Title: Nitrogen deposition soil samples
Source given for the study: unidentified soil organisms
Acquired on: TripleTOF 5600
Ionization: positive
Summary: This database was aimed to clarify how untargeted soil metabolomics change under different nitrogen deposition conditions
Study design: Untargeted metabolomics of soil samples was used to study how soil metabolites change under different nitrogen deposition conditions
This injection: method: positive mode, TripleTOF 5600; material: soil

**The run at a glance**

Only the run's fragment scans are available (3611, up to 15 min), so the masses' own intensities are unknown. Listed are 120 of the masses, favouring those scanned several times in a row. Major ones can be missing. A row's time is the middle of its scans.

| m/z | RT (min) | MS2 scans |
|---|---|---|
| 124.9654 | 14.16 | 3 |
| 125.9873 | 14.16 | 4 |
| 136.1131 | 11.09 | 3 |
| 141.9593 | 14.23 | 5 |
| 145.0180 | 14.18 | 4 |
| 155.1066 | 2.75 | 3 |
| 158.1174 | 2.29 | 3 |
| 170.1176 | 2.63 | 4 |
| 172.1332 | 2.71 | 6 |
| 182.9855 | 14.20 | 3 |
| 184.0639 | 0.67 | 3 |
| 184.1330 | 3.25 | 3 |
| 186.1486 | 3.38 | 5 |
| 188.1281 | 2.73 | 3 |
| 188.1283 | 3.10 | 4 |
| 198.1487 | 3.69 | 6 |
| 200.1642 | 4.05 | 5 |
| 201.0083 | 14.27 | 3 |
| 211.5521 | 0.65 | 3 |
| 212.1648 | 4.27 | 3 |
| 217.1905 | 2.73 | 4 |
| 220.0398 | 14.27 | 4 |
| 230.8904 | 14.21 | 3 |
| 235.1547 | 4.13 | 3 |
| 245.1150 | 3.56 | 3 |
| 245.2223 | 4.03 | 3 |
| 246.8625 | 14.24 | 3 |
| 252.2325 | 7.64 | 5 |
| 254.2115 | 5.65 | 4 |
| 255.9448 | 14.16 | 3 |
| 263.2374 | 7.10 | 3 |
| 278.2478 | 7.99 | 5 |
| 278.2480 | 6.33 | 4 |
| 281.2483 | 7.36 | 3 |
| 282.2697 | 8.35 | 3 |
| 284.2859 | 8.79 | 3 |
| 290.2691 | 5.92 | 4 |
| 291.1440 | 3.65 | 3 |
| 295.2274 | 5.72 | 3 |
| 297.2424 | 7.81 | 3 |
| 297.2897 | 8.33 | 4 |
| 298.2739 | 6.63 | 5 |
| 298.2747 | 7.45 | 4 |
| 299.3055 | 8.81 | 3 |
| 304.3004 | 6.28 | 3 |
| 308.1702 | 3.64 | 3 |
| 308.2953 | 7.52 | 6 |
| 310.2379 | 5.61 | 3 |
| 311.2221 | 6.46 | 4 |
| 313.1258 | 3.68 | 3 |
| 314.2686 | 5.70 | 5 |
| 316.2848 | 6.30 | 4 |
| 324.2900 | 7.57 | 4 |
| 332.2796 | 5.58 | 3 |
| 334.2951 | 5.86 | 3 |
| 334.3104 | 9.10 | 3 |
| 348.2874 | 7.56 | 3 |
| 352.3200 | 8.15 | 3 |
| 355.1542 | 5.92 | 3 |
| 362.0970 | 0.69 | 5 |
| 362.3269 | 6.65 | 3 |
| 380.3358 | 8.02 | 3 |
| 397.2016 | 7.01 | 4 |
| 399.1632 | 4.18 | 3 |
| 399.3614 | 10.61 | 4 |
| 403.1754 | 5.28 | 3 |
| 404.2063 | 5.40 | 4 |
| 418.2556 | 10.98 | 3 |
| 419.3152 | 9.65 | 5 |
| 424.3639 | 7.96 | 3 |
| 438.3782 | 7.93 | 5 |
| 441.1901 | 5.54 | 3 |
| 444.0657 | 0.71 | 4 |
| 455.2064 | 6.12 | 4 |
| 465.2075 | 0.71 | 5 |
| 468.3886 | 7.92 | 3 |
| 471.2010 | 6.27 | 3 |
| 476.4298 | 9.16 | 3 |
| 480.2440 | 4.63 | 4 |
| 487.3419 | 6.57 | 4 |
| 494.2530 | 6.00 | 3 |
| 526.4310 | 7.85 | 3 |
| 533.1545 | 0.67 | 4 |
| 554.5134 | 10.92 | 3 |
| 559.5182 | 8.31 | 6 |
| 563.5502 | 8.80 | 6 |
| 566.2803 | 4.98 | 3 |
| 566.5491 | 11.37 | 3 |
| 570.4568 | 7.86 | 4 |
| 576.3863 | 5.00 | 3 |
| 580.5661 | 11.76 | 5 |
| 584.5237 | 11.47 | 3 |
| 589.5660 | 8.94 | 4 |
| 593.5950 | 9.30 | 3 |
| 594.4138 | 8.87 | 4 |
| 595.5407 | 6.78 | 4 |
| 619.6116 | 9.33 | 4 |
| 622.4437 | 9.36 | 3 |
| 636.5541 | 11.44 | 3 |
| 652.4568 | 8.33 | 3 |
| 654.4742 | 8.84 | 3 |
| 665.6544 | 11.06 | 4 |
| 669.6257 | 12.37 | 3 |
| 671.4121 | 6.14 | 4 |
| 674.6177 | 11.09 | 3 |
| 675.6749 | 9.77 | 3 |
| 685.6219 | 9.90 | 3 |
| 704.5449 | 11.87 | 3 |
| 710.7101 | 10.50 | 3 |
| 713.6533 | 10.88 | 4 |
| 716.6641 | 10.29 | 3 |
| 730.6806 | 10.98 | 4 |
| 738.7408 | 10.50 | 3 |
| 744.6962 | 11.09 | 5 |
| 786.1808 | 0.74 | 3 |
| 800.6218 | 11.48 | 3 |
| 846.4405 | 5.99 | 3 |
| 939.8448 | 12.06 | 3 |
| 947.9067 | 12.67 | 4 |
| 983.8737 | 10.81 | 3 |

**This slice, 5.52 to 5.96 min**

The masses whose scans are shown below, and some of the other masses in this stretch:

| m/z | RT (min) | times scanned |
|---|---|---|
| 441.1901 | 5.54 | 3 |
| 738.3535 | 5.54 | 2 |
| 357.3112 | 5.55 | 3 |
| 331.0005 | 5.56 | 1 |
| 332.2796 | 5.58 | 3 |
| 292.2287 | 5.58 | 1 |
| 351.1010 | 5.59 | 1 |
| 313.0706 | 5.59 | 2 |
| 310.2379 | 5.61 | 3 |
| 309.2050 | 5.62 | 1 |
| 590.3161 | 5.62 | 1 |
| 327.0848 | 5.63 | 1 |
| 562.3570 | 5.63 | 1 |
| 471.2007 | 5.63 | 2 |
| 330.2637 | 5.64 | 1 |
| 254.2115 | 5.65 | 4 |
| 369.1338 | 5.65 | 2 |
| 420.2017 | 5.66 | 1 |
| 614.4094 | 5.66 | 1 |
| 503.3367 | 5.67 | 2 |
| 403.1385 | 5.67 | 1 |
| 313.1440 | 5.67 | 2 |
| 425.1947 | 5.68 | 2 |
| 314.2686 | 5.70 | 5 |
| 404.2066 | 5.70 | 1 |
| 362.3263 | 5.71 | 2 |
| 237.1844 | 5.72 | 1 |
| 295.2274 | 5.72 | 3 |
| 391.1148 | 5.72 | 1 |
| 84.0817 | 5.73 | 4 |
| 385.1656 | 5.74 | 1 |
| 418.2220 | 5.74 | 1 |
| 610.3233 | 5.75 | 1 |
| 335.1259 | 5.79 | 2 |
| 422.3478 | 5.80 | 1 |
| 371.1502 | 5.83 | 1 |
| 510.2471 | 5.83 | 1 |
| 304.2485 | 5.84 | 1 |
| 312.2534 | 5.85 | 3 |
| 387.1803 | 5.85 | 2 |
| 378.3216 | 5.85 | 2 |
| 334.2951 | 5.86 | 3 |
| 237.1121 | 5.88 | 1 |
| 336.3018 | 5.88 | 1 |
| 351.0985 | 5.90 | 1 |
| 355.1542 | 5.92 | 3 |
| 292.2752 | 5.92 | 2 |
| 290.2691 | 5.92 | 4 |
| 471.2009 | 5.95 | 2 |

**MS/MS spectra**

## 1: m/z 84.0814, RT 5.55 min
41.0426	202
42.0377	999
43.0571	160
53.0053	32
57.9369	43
Best ion formula, uncertain: C5H10N+. This ion alone may not settle the call. Some main peaks are unassigned, so the spectrum may be mixed.

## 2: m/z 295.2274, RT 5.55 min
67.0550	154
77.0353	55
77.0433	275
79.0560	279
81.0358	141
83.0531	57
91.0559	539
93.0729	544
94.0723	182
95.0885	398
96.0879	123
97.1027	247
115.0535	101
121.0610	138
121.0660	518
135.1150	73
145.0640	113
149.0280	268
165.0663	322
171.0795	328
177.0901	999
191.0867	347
Best ion formula, uncertain: C18H31O3+. A better scan would help confirm this. Some main peaks are unassigned, so the spectrum may be mixed.

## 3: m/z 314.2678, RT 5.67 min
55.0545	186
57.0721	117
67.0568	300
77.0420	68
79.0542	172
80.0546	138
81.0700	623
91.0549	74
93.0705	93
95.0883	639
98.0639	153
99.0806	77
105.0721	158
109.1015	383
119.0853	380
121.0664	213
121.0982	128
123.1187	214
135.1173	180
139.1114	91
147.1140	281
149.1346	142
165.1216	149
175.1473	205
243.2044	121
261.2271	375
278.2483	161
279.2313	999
Composition C18H36NO3+; not identified further.
Assigned peaks:
- 55.0545: C4H7+
- 79.0542: C6H7+
- 81.0700: C6H9+
- 91.0549: C7H7+
- 93.0705: C7H9+
- 99.0806: C6H11O+
- 109.1015: C8H13+
- 119.0853: C9H11+
- 121.0664: C8H9O+
- 123.1187: C9H15+
- 135.1173: C10H15+
- 139.1114: C9H15O+
- 278.2483: C18H32NO+
- 279.2313: C18H31O2+

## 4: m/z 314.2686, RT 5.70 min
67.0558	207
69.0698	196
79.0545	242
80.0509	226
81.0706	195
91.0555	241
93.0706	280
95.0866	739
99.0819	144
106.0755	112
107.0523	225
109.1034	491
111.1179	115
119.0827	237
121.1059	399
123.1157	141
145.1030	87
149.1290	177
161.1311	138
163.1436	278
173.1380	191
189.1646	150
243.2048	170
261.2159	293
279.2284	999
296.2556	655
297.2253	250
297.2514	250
Best ion formula, uncertain: C18H36NO3+.

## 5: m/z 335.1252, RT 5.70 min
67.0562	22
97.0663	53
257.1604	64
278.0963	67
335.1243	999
Best ion formula, uncertain: C19H20NaO4+. This ion alone may not settle the call.

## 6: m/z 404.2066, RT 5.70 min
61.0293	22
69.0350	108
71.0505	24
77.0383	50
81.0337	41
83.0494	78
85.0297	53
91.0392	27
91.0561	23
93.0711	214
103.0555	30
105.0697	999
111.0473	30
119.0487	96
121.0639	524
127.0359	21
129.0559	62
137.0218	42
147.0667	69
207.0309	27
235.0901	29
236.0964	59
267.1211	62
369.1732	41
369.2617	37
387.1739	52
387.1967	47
Composition C22H30NO6+; not identified further.
Assigned peaks:
- 69.0350: C4H5O+
- 77.0383: C6H5+
- 81.0337: C5H5O+
- 83.0494: C5H7O+
- 85.0297: C4H5O2+
- 93.0711: C7H9+
- 105.0697: C8H9+
- 119.0487: C8H7O+
- 121.0639: C8H9O+
- 129.0559: C6H9O3+
- 147.0667: C6H11O4+
- 267.1211: C14H19O5+
- 369.1732: C22H25O5+

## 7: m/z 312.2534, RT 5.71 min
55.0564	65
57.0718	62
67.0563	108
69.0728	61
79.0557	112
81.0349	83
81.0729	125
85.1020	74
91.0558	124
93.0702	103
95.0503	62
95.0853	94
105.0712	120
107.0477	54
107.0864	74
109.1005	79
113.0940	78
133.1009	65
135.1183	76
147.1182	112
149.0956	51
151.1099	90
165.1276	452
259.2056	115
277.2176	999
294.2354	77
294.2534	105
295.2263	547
Likely formula C18H30O3 ([M+NH4]+, ion C18H34NO3+).
Chance of each structure for C18H30O3 [M+NH4]+:
- 8-(5-hexylfuran-2-yl)octanoic acid, CCCCCCc1ccc(CCCCCCCC(=O)O)o1: 42%
- 5-pentyl-2-furannonanoic acid, CCCCCc1ccc(CCCCCCCCC(=O)O)o1: 4%
- not listed: 54%
Assigned peaks:
- 79.0557: C6H7+
- 81.0349: C5H5O+
- 85.1020: C6H13+
- 91.0558: C7H7+
- 93.0702: C7H9+
- 95.0503: C6H7O+
- 95.0853: C7H11+
- 105.0712: C8H9+
- 107.0477: C7H7O+
- 107.0864: C8H11+
- 109.1005: C8H13+
- 133.1009: C10H13+
- 135.1183: C10H15+
- 147.1182: C11H15+
- 149.0956: C10H13O+
- 165.1276: C11H17O+
- 259.2056: C18H27O+
- 277.2176: C18H29O2+
- 295.2263: C18H31O3+

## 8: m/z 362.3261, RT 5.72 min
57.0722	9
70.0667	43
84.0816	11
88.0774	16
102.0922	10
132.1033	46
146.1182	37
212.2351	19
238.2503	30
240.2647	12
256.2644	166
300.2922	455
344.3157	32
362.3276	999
Tentatively CCCCCCCCCCCCN(CCOCCO)CCOCCO or a related isomer (C20H43NO4, [M+H]+). Likely class: Organonitrogen compounds.
Assigned peaks:
- 70.0667: C4H8N+
- 132.1033: C6H14NO2+
- 146.1182: C7H16NO2+
- 256.2644: C16H34NO+
- 300.2922: C18H38NO2+
- 344.3157: C20H42NO3+
- 362.3276: precursor

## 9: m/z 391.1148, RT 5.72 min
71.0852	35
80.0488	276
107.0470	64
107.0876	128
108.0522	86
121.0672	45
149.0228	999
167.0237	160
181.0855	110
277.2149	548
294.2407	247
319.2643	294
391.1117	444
Composition C21H20NaO6+; not identified further. This ion alone may not settle the call. Some main peaks are unassigned, so the spectrum may be mixed.

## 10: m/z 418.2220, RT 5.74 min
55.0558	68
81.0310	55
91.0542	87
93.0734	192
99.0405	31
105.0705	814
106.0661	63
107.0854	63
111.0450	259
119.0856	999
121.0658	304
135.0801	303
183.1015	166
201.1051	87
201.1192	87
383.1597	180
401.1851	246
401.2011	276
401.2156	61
Composition C23H32NO6+; not identified further.
Chance of each structure for C23H28O6 [M+NH4]+:
- Cc1ccc(C2OCC3OC(c4ccc(C)c(C)c4)OC(C(O)CO)C3O2)cc1: 5%
- CCc1ccc(C2OC3COC(c4ccc(C)cc4)OC3C(C(O)CO)O2)cc1: 5%
- not listed: 90%
Assigned peaks:
- 55.0558: C4H7+
- 91.0542: C7H7+
- 105.0705: C8H9+
- 107.0854: C8H11+
- 111.0450: C6H7O2+
- 119.0856: C9H11+
- 121.0658: C8H9O+
- 135.0801: C9H11O+
- 183.1015: C10H15O3+

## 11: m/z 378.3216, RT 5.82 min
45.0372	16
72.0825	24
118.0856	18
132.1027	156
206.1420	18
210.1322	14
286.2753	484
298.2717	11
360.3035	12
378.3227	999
Composition C20H44NO5+; not identified further.
Chance of each structure for C20H44NO5 [M]+:
- CCCCCCCCCCCC[N+](CCO)(CC(O)CO)CC(O)CO (in silico): 20%
- not listed: 80%
Assigned peaks:
- 72.0825: C4H10N+
- 132.1027: C6H14NO2+
- 286.2753: C17H36NO2+
- 378.3227: precursor

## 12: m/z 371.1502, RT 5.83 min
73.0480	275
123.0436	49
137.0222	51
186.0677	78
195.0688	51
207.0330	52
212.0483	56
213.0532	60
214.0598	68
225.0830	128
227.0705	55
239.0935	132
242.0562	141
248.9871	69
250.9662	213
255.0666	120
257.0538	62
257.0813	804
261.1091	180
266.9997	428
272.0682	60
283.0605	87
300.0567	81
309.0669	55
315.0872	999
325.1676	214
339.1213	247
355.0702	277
Likely formula C21H22O6 ([M+H]+, ion C21H23O6+).
Assigned peaks:
- 123.0436: C7H7O2+
- 137.0222: C7H5O3+
- 213.0532: C13H9O3+
- 227.0705: C14H11O3+
- 239.0935: C12H15O5+
- 255.0666: C15H11O4+
- 257.0813: C15H13O4+
- 283.0605: C16H11O5+
- 315.0872: C17H15O6+
- 339.1213: C20H19O5+

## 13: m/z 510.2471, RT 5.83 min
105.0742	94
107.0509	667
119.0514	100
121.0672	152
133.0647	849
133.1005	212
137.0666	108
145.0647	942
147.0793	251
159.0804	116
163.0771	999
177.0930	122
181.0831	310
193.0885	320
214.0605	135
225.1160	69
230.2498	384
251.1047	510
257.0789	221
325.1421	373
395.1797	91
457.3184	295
Composition C29H36NO7+; not identified further. Likely class: Benzene and substituted derivatives.
Assigned peaks:
- 107.0509: C7H7O+
- 133.0647: C9H9O+
- 133.1005: C10H13+
- 145.0647: C10H9O+
- 147.0793: C10H11O+
- 159.0804: C11H11O+
- 163.0771: C10H11O2+
- 177.0930: C11H13O2+
- 251.1047: C17H15O2+
- 257.0789: C15H13O4+
- 325.1421: C20H21O4+

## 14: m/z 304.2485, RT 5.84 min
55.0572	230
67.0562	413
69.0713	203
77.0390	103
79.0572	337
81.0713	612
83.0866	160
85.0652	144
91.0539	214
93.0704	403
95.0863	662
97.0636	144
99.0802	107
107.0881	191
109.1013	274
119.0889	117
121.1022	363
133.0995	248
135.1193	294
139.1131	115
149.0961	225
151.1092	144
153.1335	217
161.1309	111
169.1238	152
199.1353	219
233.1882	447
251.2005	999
Likely formula C16H30O4 ([M+NH4]+, ion C16H34NO4+).
Assigned peaks:
- 69.0713: C5H9+
- 77.0390: C6H5+
- 81.0713: C6H9+
- 83.0866: C6H11+
- 85.0652: C5H9O+
- 91.0539: C7H7+
- 93.0704: C7H9+
- 95.0863: C7H11+
- 97.0636: C6H9O+
- 99.0802: C6H11O+
- 109.1013: C8H13+
- 121.1022: C9H13+
- 139.1131: C9H15O+
- 149.0961: C10H13O+
- 233.1882: C16H25O+
- 251.2005: C16H27O2+

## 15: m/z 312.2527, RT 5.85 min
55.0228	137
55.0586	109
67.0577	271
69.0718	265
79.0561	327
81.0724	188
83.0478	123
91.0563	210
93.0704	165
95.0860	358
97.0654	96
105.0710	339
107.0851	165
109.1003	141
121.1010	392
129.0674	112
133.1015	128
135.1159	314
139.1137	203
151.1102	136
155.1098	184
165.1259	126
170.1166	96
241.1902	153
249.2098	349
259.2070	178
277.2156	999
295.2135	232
Likely formula C16H35NO3 ([M+Na]+, ion C16H35NNaO3+). Likely class: Organonitrogen compounds. This ion alone may not settle the call.
Assigned peaks:
- 93.0704: C7H9+
- 95.0860: C7H11+
- 97.0654: C6H9O+
- 105.0710: C8H9+
- 107.0851: C8H11+
- 121.1010: C9H13+
- 133.1015: C10H13+
- 151.1102: C8H16NaO+
- 165.1259: C9H18NaO+

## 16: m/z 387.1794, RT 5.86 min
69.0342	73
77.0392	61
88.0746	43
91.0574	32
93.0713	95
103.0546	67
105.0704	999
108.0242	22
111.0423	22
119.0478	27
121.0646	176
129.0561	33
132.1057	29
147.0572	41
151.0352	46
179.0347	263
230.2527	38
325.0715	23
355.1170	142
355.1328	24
Likely formula C22H26O6 ([M+H]+, ion C22H27O6+).
Chance of each structure for C22H26O6 [M+H]+:
- Cc1ccc(C2OC3COC(c4ccc(C)cc4)OC3C(C(O)CO)O2)cc1: 51%
- Cc1ccc(C2OCC(C3OC(c4ccc(C)cc4)OC3C(O)CO)O2)cc1: 5%
- Cc1ccc(C2OCC(C(O)C(O)C3COC(c4ccc(C)cc4)O3)O2)cc1: 4%
- not listed: 40%
Assigned peaks:
- 69.0342: C4H5O+
- 77.0392: C6H5+
- 93.0713: C7H9+
- 103.0546: C8H7+
- 105.0704: C8H9+
- 121.0646: C8H9O+
- 179.0347: C9H7O4+

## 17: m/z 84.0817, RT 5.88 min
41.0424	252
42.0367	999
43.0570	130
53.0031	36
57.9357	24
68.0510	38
Best ion formula, uncertain: C5H10N+. This ion alone may not settle the call. Some main peaks are unassigned, so the spectrum may be mixed.

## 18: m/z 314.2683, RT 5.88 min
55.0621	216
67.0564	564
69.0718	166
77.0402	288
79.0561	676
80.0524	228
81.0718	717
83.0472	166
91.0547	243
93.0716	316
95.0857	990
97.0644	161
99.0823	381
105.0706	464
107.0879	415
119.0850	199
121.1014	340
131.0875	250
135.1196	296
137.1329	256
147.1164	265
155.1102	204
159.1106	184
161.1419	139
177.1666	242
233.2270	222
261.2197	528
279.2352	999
Composition C18H36NO3+; not identified further.
Assigned peaks:
- 77.0402: C6H5+
- 91.0547: C7H7+
- 93.0716: C7H9+
- 95.0857: C7H11+
- 97.0644: C6H9O+
- 99.0823: C6H11O+
- 105.0706: C8H9+
- 119.0850: C9H11+
- 121.1014: C9H13+
- 137.1329: C10H17+
- 147.1164: C11H15+
- 233.2270: C17H29+
- 261.2197: C18H29O+
- 279.2352: C18H31O2+

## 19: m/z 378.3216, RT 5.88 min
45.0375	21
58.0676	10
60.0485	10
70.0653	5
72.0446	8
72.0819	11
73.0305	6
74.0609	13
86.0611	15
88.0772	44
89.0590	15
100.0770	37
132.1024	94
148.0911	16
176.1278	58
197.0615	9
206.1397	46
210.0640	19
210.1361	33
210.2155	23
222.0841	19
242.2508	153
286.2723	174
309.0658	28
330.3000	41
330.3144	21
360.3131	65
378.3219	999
Likely formula C20H44NO5 ([M]+, ion C20H44NO5+).
Chance of each structure for C20H44NO5 [M]+:
- CCCCCCCCCCCC[N+](CCO)(CC(O)CO)CC(O)CO (in silico): 16%
- not listed: 84%
Assigned peaks:
- 72.0446: C3H6NO+
- 72.0819: C4H10N+
- 74.0609: C3H8NO+
- 86.0611: C4H8NO+
- 88.0772: C4H10NO+
- 100.0770: C5H10NO+
- 132.1024: C6H14NO2+
- 176.1278: C8H18NO3+
- 206.1397: C9H20NO4+
- 210.1361: C8H20NO5+
- 242.2508: C15H32NO+
- 286.2723: C17H36NO2+
- 330.3000: C19H40NO3+
- 360.3131: C20H42NO4+
- 378.3219: precursor

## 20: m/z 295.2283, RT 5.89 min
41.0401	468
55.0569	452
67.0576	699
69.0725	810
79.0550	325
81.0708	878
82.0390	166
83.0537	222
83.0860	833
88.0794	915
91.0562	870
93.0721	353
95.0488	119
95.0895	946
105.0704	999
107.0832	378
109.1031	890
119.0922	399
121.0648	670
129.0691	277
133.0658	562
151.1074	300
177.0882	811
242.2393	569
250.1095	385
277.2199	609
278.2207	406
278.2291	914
Composition C18H31O3+; not identified further.

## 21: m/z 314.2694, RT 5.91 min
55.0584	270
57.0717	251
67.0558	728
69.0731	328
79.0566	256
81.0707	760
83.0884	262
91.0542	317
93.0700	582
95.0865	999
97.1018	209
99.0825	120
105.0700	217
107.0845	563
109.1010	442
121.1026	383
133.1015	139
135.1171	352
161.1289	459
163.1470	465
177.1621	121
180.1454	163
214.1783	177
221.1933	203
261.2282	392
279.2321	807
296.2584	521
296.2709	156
Composition C18H36NO3+; not identified further.
Assigned peaks:
- 67.0558: C5H7+
- 81.0707: C6H9+
- 91.0542: C7H7+
- 93.0700: C7H9+
- 95.0865: C7H11+
- 97.1018: C7H13+
- 105.0700: C8H9+
- 107.0845: C8H11+
- 109.1010: C8H13+
- 121.1026: C9H13+
- 133.1015: C10H13+
- 135.1171: C10H15+
- 163.1470: C12H19+
- 279.2321: C18H31O2+
- 296.2584: C18H34NO2+

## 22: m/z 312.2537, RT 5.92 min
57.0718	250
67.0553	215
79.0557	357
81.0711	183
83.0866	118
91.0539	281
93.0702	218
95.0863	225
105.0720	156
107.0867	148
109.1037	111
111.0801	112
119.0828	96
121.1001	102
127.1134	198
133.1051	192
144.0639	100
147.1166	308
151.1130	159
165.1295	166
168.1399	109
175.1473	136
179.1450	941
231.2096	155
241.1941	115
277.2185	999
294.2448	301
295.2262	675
Composition C18H34NO3+; not identified further.
Assigned peaks:
- 67.0553: C5H7+
- 79.0557: C6H7+
- 81.0711: C6H9+
- 83.0866: C6H11+
- 91.0539: C7H7+
- 93.0702: C7H9+
- 95.0863: C7H11+
- 107.0867: C8H11+
- 111.0801: C7H11O+
- 121.1001: C9H13+
- 127.1134: C8H15O+
- 147.1166: C11H15+
- 151.1130: C10H15O+
- 168.1399: C10H18NO+
- 179.1450: C12H19O+
- 231.2096: C17H27+
- 241.1941: C18H25+
- 277.2185: C18H29O2+
- 294.2448: C18H32NO2+
- 295.2262: C18H31O3+

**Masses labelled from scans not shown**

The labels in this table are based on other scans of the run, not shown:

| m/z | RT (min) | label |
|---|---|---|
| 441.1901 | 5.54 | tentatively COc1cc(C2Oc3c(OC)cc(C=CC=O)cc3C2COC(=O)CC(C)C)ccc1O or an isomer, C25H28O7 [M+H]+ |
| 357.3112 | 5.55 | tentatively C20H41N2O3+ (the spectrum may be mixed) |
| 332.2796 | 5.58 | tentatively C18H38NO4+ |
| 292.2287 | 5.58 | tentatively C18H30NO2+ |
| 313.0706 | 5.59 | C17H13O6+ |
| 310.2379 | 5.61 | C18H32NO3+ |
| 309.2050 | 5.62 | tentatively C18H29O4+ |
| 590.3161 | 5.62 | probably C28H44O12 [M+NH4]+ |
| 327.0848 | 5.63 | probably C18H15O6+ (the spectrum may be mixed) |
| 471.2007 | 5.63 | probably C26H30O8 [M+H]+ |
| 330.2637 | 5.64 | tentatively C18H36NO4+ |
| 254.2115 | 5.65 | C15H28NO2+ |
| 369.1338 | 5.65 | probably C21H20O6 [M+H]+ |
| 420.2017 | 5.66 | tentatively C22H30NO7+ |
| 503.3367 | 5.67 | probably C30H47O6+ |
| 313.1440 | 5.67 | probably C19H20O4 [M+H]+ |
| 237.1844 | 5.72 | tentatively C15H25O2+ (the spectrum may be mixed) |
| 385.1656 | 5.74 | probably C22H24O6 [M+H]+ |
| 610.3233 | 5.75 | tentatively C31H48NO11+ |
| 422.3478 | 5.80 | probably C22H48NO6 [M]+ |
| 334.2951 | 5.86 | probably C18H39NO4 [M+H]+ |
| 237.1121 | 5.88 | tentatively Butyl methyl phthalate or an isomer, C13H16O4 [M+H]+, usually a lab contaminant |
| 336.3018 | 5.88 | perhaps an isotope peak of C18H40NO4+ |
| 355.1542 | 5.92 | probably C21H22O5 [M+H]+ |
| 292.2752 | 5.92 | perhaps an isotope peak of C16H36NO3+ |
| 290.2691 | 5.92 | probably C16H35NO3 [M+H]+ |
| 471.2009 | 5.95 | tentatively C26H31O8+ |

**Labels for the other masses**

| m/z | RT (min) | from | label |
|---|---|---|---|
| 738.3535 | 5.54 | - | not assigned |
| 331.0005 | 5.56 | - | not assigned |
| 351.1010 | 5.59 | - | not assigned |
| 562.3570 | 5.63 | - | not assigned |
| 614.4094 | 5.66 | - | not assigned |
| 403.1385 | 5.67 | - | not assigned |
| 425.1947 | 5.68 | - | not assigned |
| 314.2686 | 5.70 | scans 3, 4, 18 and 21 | C18H36NO3+ |
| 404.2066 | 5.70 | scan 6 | C22H30NO6+ |
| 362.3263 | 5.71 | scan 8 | tentatively CCCCCCCCCCCCN(CCOCCO)CCOCCO or an isomer, C20H43NO4 [M+H]+, usually a lab contaminant |
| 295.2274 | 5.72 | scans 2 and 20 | tentatively C18H31O3+ (the spectrum may be mixed) |
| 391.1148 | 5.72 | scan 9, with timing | probably [M+Na]+ of the molecule that gives 369.1338 (C21H20O6) |
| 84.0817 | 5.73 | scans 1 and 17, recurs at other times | tentatively C5H10N+ (the spectrum may be mixed) (perhaps background, or a peak's tail) |
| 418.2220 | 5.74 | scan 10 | C23H32NO6+ |
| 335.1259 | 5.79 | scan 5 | tentatively C19H20NaO4+ |
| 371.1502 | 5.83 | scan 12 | probably C21H22O6 [M+H]+ |
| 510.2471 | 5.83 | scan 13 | C29H36NO7+ |
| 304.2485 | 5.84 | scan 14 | probably C16H30O4 [M+NH4]+ |
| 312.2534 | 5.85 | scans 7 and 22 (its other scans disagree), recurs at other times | probably C18H30O3 [M+NH4]+ (perhaps background, or a peak's tail) |
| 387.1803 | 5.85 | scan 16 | probably C22H26O6 [M+H]+ |
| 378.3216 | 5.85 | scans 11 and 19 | probably C20H44NO5 [M]+ |
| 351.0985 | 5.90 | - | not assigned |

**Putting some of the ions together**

- At 5.65 min, 2 masses probably come from one molecule, C21H20O6: 369.1338 [M+H]+ and 391.1148 [M+Na]+.